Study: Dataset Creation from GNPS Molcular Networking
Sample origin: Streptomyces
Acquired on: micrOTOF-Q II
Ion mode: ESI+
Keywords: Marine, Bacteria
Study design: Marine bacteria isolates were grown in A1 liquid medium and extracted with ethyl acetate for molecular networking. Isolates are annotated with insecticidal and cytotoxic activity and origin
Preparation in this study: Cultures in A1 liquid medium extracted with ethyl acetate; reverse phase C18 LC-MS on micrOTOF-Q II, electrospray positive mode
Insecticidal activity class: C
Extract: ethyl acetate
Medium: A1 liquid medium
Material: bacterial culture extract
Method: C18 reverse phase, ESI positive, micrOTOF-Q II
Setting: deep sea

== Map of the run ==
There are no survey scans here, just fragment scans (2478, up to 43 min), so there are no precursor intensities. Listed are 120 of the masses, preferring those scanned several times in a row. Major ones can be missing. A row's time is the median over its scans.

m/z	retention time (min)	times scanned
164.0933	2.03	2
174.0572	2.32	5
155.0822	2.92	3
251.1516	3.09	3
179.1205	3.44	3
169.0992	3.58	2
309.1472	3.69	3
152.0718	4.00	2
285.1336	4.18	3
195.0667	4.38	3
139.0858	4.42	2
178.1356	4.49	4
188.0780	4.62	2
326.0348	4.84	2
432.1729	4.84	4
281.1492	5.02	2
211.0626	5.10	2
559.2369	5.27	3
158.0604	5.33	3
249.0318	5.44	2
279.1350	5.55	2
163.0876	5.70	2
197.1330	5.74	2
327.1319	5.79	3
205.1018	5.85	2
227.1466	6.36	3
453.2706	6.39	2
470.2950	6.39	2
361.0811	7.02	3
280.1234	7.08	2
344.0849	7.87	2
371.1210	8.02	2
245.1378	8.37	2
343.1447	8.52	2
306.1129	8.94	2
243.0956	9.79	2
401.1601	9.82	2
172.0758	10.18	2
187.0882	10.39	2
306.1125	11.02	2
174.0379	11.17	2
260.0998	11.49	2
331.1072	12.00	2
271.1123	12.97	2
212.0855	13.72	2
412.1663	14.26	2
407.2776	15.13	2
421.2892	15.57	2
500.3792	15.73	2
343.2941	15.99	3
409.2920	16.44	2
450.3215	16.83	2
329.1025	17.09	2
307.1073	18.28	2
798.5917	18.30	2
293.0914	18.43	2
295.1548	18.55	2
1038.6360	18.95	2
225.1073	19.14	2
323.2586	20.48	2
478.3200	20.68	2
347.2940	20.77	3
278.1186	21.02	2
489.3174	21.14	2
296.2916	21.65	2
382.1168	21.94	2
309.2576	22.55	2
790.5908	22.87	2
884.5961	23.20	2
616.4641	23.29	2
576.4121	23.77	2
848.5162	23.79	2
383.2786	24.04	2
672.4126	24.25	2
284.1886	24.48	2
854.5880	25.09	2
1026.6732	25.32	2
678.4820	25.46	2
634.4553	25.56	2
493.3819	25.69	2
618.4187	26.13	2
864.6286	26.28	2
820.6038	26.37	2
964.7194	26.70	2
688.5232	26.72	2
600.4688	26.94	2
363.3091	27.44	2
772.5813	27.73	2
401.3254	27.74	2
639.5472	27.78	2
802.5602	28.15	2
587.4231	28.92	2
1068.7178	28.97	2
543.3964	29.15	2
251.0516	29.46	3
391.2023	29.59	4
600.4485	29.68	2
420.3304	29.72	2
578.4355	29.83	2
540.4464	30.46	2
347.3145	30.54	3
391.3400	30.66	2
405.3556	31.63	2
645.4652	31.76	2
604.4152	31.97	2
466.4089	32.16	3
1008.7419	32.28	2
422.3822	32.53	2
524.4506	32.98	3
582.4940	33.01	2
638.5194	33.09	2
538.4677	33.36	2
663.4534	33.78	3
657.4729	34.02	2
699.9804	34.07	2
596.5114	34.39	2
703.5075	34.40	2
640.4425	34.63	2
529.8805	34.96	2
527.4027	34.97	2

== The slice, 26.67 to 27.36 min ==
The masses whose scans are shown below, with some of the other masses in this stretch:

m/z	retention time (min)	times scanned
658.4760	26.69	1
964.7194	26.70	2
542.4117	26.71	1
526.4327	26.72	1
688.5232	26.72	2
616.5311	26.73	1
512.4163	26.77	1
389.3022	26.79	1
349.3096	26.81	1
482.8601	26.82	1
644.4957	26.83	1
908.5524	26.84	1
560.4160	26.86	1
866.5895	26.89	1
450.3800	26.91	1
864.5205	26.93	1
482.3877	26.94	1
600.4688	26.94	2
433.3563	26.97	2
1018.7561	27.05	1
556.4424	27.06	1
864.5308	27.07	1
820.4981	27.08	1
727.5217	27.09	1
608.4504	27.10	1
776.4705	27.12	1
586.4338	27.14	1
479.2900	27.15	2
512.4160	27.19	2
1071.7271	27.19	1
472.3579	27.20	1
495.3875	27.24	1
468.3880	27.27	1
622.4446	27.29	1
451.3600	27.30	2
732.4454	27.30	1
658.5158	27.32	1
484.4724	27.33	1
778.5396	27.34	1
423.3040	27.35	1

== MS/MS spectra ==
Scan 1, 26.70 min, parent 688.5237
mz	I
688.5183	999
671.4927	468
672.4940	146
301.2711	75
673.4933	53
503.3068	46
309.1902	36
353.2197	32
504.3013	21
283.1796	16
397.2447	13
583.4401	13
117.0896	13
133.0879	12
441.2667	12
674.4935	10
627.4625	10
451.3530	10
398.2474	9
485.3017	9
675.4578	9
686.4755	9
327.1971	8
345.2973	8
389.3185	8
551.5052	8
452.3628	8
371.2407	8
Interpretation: C34H74NO12+; most likely C34H70O12 as [M+NH4]+. No structure assigned. Estimated probability 0.79.
Possible structures for C34H70O12 [M+NH4]+ (probability): 49% CCCCCCCCCCCCOCCOCCOCCOCCOCCOCCOCCOCCOCCOCCOCCO | 51% not listed
Fragment ions: m/z 688.5183 C34H74NO12+ precursor | m/z 671.4927 C34H71O12+ (loss of NH3) | m/z 504.3013 C21H46NO12+ | m/z 503.3068 C22H47O12+ | m/z 309.1902 C14H29O7+ | m/z 301.2711 C18H37O3+

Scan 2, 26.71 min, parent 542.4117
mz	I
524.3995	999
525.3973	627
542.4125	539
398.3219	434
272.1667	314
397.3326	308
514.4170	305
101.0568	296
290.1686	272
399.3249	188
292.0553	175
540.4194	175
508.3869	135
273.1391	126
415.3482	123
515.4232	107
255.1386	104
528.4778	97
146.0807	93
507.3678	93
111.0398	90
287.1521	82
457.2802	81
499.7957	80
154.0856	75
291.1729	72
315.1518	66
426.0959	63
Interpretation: Mass differences fit H2O to 524.3995, CO to 514.4170. Small ions: 146.0807 C6H12NO3+.

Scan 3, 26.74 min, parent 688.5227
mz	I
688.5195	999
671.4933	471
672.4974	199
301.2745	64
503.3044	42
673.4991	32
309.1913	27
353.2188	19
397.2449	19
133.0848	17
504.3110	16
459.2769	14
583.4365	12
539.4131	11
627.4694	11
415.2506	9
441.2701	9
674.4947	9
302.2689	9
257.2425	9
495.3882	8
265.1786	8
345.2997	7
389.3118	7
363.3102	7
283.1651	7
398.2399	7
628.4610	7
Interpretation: C34H74NO12+; most likely C34H70O12 as [M+NH4]+. No structure assigned. Estimated probability 0.79.
Possible structures for C34H70O12 [M+NH4]+ (probability): 49% CCCCCCCCCCCCOCCOCCOCCOCCOCCOCCOCCOCCOCCOCCOCCO | 51% not listed
Fragment ions: m/z 688.5195 C34H74NO12+ precursor | m/z 671.4933 C34H71O12+ (loss of NH3) | m/z 503.3044 C22H47O12+

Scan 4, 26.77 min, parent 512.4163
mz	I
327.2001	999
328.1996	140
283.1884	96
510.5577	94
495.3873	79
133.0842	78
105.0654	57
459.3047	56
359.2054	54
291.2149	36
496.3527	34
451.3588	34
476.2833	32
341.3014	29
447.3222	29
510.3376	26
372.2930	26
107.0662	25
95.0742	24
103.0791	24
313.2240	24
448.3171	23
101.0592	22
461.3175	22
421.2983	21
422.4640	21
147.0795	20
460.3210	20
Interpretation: C26H58NO8+; most likely C26H54O8 as [M+NH4]+. No structure assigned. Estimated probability 0.75.
Possible structures for C26H54O8 [M+NH4]+ (probability): 48% Dodecylheptaglycol, CCCCCCCCCCCCOCCOCCOCCOCCOCCOCCOCCO | 52% not listed
Fragment ions: m/z 495.3873 C26H55O8+ (loss of NH3) | m/z 327.2001 C14H31O8+ | m/z 133.0842 C6H13O3+

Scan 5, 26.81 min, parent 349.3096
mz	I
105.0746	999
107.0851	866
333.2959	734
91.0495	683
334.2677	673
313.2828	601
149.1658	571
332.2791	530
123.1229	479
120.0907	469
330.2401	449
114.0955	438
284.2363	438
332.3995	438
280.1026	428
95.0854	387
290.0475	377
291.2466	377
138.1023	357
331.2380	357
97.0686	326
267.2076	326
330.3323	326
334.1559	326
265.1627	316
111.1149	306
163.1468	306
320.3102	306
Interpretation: Small ions: 163.1468 C12H19+, 107.0851 C8H11+, 95.0854 C7H11+.

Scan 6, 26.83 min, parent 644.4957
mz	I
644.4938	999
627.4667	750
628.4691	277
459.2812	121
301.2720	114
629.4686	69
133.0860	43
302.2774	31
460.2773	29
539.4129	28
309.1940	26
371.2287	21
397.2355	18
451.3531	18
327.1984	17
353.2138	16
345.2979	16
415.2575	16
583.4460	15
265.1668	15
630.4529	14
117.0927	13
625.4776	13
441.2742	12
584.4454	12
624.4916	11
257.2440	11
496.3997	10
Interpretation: [M+NH4]+ of C32H66O11; a weak lead is CCCCCCCCCCCCOCCOCCOCCOCCOCCOCCOCCOCCOCCOCCO or something close to it. Estimated probability 0.50.
Possible structures for C32H66O11 [M+NH4]+ (probability): 40% CCCCCCCCCCCCOCCOCCOCCOCCOCCOCCOCCOCCOCCOCCO | 60% not listed
Fragment ions: m/z 644.4938 C32H70NO11+ precursor | m/z 627.4667 C32H67O11+ (loss of NH3) | m/z 459.2812 C20H43O11+ | m/z 301.2720 C18H37O3+ | m/z 133.0860 C6H13O3+

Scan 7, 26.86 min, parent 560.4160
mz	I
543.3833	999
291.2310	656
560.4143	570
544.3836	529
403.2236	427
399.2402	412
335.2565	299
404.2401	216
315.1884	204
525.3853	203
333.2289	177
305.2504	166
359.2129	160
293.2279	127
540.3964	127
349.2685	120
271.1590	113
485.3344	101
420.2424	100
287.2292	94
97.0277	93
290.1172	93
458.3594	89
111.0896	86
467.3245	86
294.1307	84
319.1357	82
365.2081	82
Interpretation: Composition C30H58NO8+; not identified further. A better scan would help confirm this.

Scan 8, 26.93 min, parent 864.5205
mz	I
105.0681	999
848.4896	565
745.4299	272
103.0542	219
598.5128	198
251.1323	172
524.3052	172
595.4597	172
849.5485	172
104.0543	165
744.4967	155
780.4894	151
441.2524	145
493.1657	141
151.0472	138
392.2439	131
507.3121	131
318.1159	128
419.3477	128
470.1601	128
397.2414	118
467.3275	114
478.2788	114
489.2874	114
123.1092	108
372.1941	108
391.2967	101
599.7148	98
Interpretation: Small ions: 103.0542 C8H7+.

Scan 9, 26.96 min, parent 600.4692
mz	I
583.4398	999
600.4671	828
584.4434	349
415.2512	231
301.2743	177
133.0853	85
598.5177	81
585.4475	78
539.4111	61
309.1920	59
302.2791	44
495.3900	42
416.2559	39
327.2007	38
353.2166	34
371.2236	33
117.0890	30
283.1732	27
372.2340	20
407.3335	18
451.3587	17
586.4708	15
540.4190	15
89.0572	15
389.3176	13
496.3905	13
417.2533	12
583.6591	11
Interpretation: [M+NH4]+ of C30H62O10; a weak lead is Polidocanol, CCCCCCCCCCCCOCCOCCOCCOCCOCCOCCOCCOCCOCCO or something close to it. Estimated probability 0.54.
Fragment ions: m/z 600.4671 C30H66NO10+ precursor | m/z 583.4398 C30H63O10+ (loss of NH3) | m/z 539.4111 C28H59O9+ (loss of C2H7NO) | m/z 415.2512 C18H39O10+ | m/z 133.0853 C6H13O3+

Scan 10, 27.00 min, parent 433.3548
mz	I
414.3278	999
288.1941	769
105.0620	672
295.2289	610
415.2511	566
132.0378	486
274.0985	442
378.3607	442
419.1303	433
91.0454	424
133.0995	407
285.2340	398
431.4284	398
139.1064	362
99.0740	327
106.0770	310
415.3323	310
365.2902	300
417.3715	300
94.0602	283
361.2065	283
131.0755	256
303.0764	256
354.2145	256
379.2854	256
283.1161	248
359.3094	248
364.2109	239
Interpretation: Mass differences fit C5H8 to 365.2902.

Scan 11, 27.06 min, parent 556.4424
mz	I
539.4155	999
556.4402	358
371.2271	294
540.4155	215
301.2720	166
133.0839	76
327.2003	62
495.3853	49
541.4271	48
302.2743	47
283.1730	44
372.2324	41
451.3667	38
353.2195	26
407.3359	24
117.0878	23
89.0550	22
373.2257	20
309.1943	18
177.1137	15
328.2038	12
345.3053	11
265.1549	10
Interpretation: C28H62NO9+; most likely C28H58O9 as [M+NH4]+. No structure assigned. Estimated probability 0.98. Class: Organooxygen compounds.
Possible structures for C28H58O9 [M+NH4]+ (probability): 53% Octaethylene glycol monododecyl ether, CCCCCCCCCCCCOCCOCCOCCOCCOCCOCCOCCOCCO | 47% not listed
Fragment ions: m/z 556.4402 C28H62NO9+ precursor | m/z 539.4155 C28H59O9+ (loss of NH3) | m/z 495.3853 C26H55O8+ (loss of C2H7NO) | m/z 371.2271 C16H35O9+ | m/z 327.2003 C14H31O8+ | m/z 301.2720 C18H37O3+ | m/z 283.1730 C12H27O7+

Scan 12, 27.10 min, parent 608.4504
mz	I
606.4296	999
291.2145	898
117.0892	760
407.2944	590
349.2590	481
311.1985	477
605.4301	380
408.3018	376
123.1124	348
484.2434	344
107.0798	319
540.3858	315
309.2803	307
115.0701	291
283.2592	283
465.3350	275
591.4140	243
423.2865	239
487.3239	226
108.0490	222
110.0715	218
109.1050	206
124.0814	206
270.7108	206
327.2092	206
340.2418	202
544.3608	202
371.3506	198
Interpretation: Mass differences fit C5H8 to 540.3858. Small ions: 107.0798 C3H11N2O2+.

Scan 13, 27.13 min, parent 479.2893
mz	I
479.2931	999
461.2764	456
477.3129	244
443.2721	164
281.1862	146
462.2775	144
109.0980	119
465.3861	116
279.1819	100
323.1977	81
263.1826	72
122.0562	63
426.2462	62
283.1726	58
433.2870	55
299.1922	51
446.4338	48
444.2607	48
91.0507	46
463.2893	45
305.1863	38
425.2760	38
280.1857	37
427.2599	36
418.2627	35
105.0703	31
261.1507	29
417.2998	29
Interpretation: Mass differences fit H2O to 461.2764. Small ions: 105.0703 C8H9+.

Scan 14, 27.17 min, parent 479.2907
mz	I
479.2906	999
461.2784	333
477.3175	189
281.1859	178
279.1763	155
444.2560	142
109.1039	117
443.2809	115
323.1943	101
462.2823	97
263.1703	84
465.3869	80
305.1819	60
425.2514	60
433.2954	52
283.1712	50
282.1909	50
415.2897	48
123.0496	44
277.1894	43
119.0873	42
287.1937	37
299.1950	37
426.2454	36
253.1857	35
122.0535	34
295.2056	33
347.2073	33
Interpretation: Ion formula probably C29H39N2O4+.

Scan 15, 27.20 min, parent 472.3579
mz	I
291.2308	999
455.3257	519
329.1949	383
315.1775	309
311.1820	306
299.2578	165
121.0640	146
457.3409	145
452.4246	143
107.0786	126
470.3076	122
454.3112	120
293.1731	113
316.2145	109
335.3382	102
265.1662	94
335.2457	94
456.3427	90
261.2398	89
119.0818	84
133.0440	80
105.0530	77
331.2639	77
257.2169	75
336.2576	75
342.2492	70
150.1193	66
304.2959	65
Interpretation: Small ions: 105.0530 C4H9O3+.

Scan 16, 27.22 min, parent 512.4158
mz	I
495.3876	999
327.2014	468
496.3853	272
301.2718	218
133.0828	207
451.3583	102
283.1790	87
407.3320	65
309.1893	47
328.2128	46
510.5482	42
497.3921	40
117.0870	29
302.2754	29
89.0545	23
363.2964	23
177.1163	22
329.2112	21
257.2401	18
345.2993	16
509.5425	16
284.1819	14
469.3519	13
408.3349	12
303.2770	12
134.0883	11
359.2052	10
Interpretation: Composition C26H58NO8+; not identified further. Estimated probability 0.99. Class: Organooxygen compounds.
Fragment ions: m/z 496.3853 C25H54NO8+ (loss of CH4) | m/z 495.3876 C26H55O8+ (loss of NH3) | m/z 451.3583 C24H51O7+ (loss of C2H7NO) | m/z 407.3320 C22H47O6+ | m/z 327.2014 C14H31O8+

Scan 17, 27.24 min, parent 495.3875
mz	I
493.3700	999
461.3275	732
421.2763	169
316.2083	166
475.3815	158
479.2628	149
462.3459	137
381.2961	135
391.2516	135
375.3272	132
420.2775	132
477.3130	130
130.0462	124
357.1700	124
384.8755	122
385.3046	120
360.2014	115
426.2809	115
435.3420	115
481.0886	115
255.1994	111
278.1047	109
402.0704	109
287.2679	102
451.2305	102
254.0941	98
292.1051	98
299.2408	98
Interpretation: Ion formula probably C26H55O8+. This ion alone may not settle the call. Much of the strong signal is not assigned to this ion.

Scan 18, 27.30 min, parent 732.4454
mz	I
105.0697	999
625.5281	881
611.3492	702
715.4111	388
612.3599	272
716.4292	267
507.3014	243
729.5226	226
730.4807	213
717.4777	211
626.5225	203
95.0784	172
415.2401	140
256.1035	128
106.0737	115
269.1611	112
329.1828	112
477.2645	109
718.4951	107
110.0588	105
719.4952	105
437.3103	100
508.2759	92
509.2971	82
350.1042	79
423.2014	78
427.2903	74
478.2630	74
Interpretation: Small ions: 105.0697 C8H9+.

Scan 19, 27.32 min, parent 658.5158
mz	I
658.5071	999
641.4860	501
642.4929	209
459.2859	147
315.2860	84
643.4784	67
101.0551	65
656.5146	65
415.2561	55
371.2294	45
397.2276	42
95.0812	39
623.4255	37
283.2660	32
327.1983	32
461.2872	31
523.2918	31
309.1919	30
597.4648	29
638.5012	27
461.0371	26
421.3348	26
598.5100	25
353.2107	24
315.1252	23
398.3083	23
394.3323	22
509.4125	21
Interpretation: Mass differences fit NH3 to 641.4860. Tentative formulas, best first: C39H68N3O5+ 0.69. If right, neutral C39H64N2O5, [M+NH4]+. Under C39H68N3O5+: assigned ions: 641.4860 C39H65N2O5+, 509.4125 C38H53+, 459.2859 C26H39N2O5+, 415.2561 C24H35N2O4+, 371.2294 C22H31N2O3+, 353.2107 C23H29O3+.

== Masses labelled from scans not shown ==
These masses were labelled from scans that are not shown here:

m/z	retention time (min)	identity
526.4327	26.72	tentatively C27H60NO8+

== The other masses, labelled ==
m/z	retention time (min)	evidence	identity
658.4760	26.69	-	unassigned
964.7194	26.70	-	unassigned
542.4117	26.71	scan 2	unassigned
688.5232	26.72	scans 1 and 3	probably C34H70O12 [M+NH4]+
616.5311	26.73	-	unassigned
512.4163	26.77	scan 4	probably C26H54O8 [M+NH4]+
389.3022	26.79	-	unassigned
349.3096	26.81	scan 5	unassigned
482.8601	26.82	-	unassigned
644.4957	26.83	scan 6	tentatively CCCCCCCCCCCCOCCOCCOCCOCCOCCOCCOCCOCCOCCOCCO or an isomer, C32H66O11 [M+NH4]+, usually a lab contaminant
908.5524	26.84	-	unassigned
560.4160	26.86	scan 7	probably C30H58NO8+
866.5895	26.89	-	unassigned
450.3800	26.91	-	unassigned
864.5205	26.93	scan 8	unassigned
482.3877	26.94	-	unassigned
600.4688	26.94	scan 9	tentatively Polidocanol or an isomer, C30H62O10 [M+NH4]+, usually a lab contaminant
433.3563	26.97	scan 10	unassigned
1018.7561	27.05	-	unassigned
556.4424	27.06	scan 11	probably C28H58O9 [M+NH4]+
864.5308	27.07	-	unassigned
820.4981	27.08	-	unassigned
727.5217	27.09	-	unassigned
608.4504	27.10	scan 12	unassigned
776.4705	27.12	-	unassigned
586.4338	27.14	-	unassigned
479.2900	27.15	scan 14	tentatively C29H39N2O4+
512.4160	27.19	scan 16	C26H58NO8+
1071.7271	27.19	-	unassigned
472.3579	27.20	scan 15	unassigned
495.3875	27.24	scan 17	tentatively C26H55O8+ (the spectrum may be mixed), in a PEG-type series, so probably a contaminant
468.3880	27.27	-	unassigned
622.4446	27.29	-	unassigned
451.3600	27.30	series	likely an ethoxylated polymer, one of a series 44.026 Da apart in neutral mass
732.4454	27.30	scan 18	unassigned
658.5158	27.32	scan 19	unassigned
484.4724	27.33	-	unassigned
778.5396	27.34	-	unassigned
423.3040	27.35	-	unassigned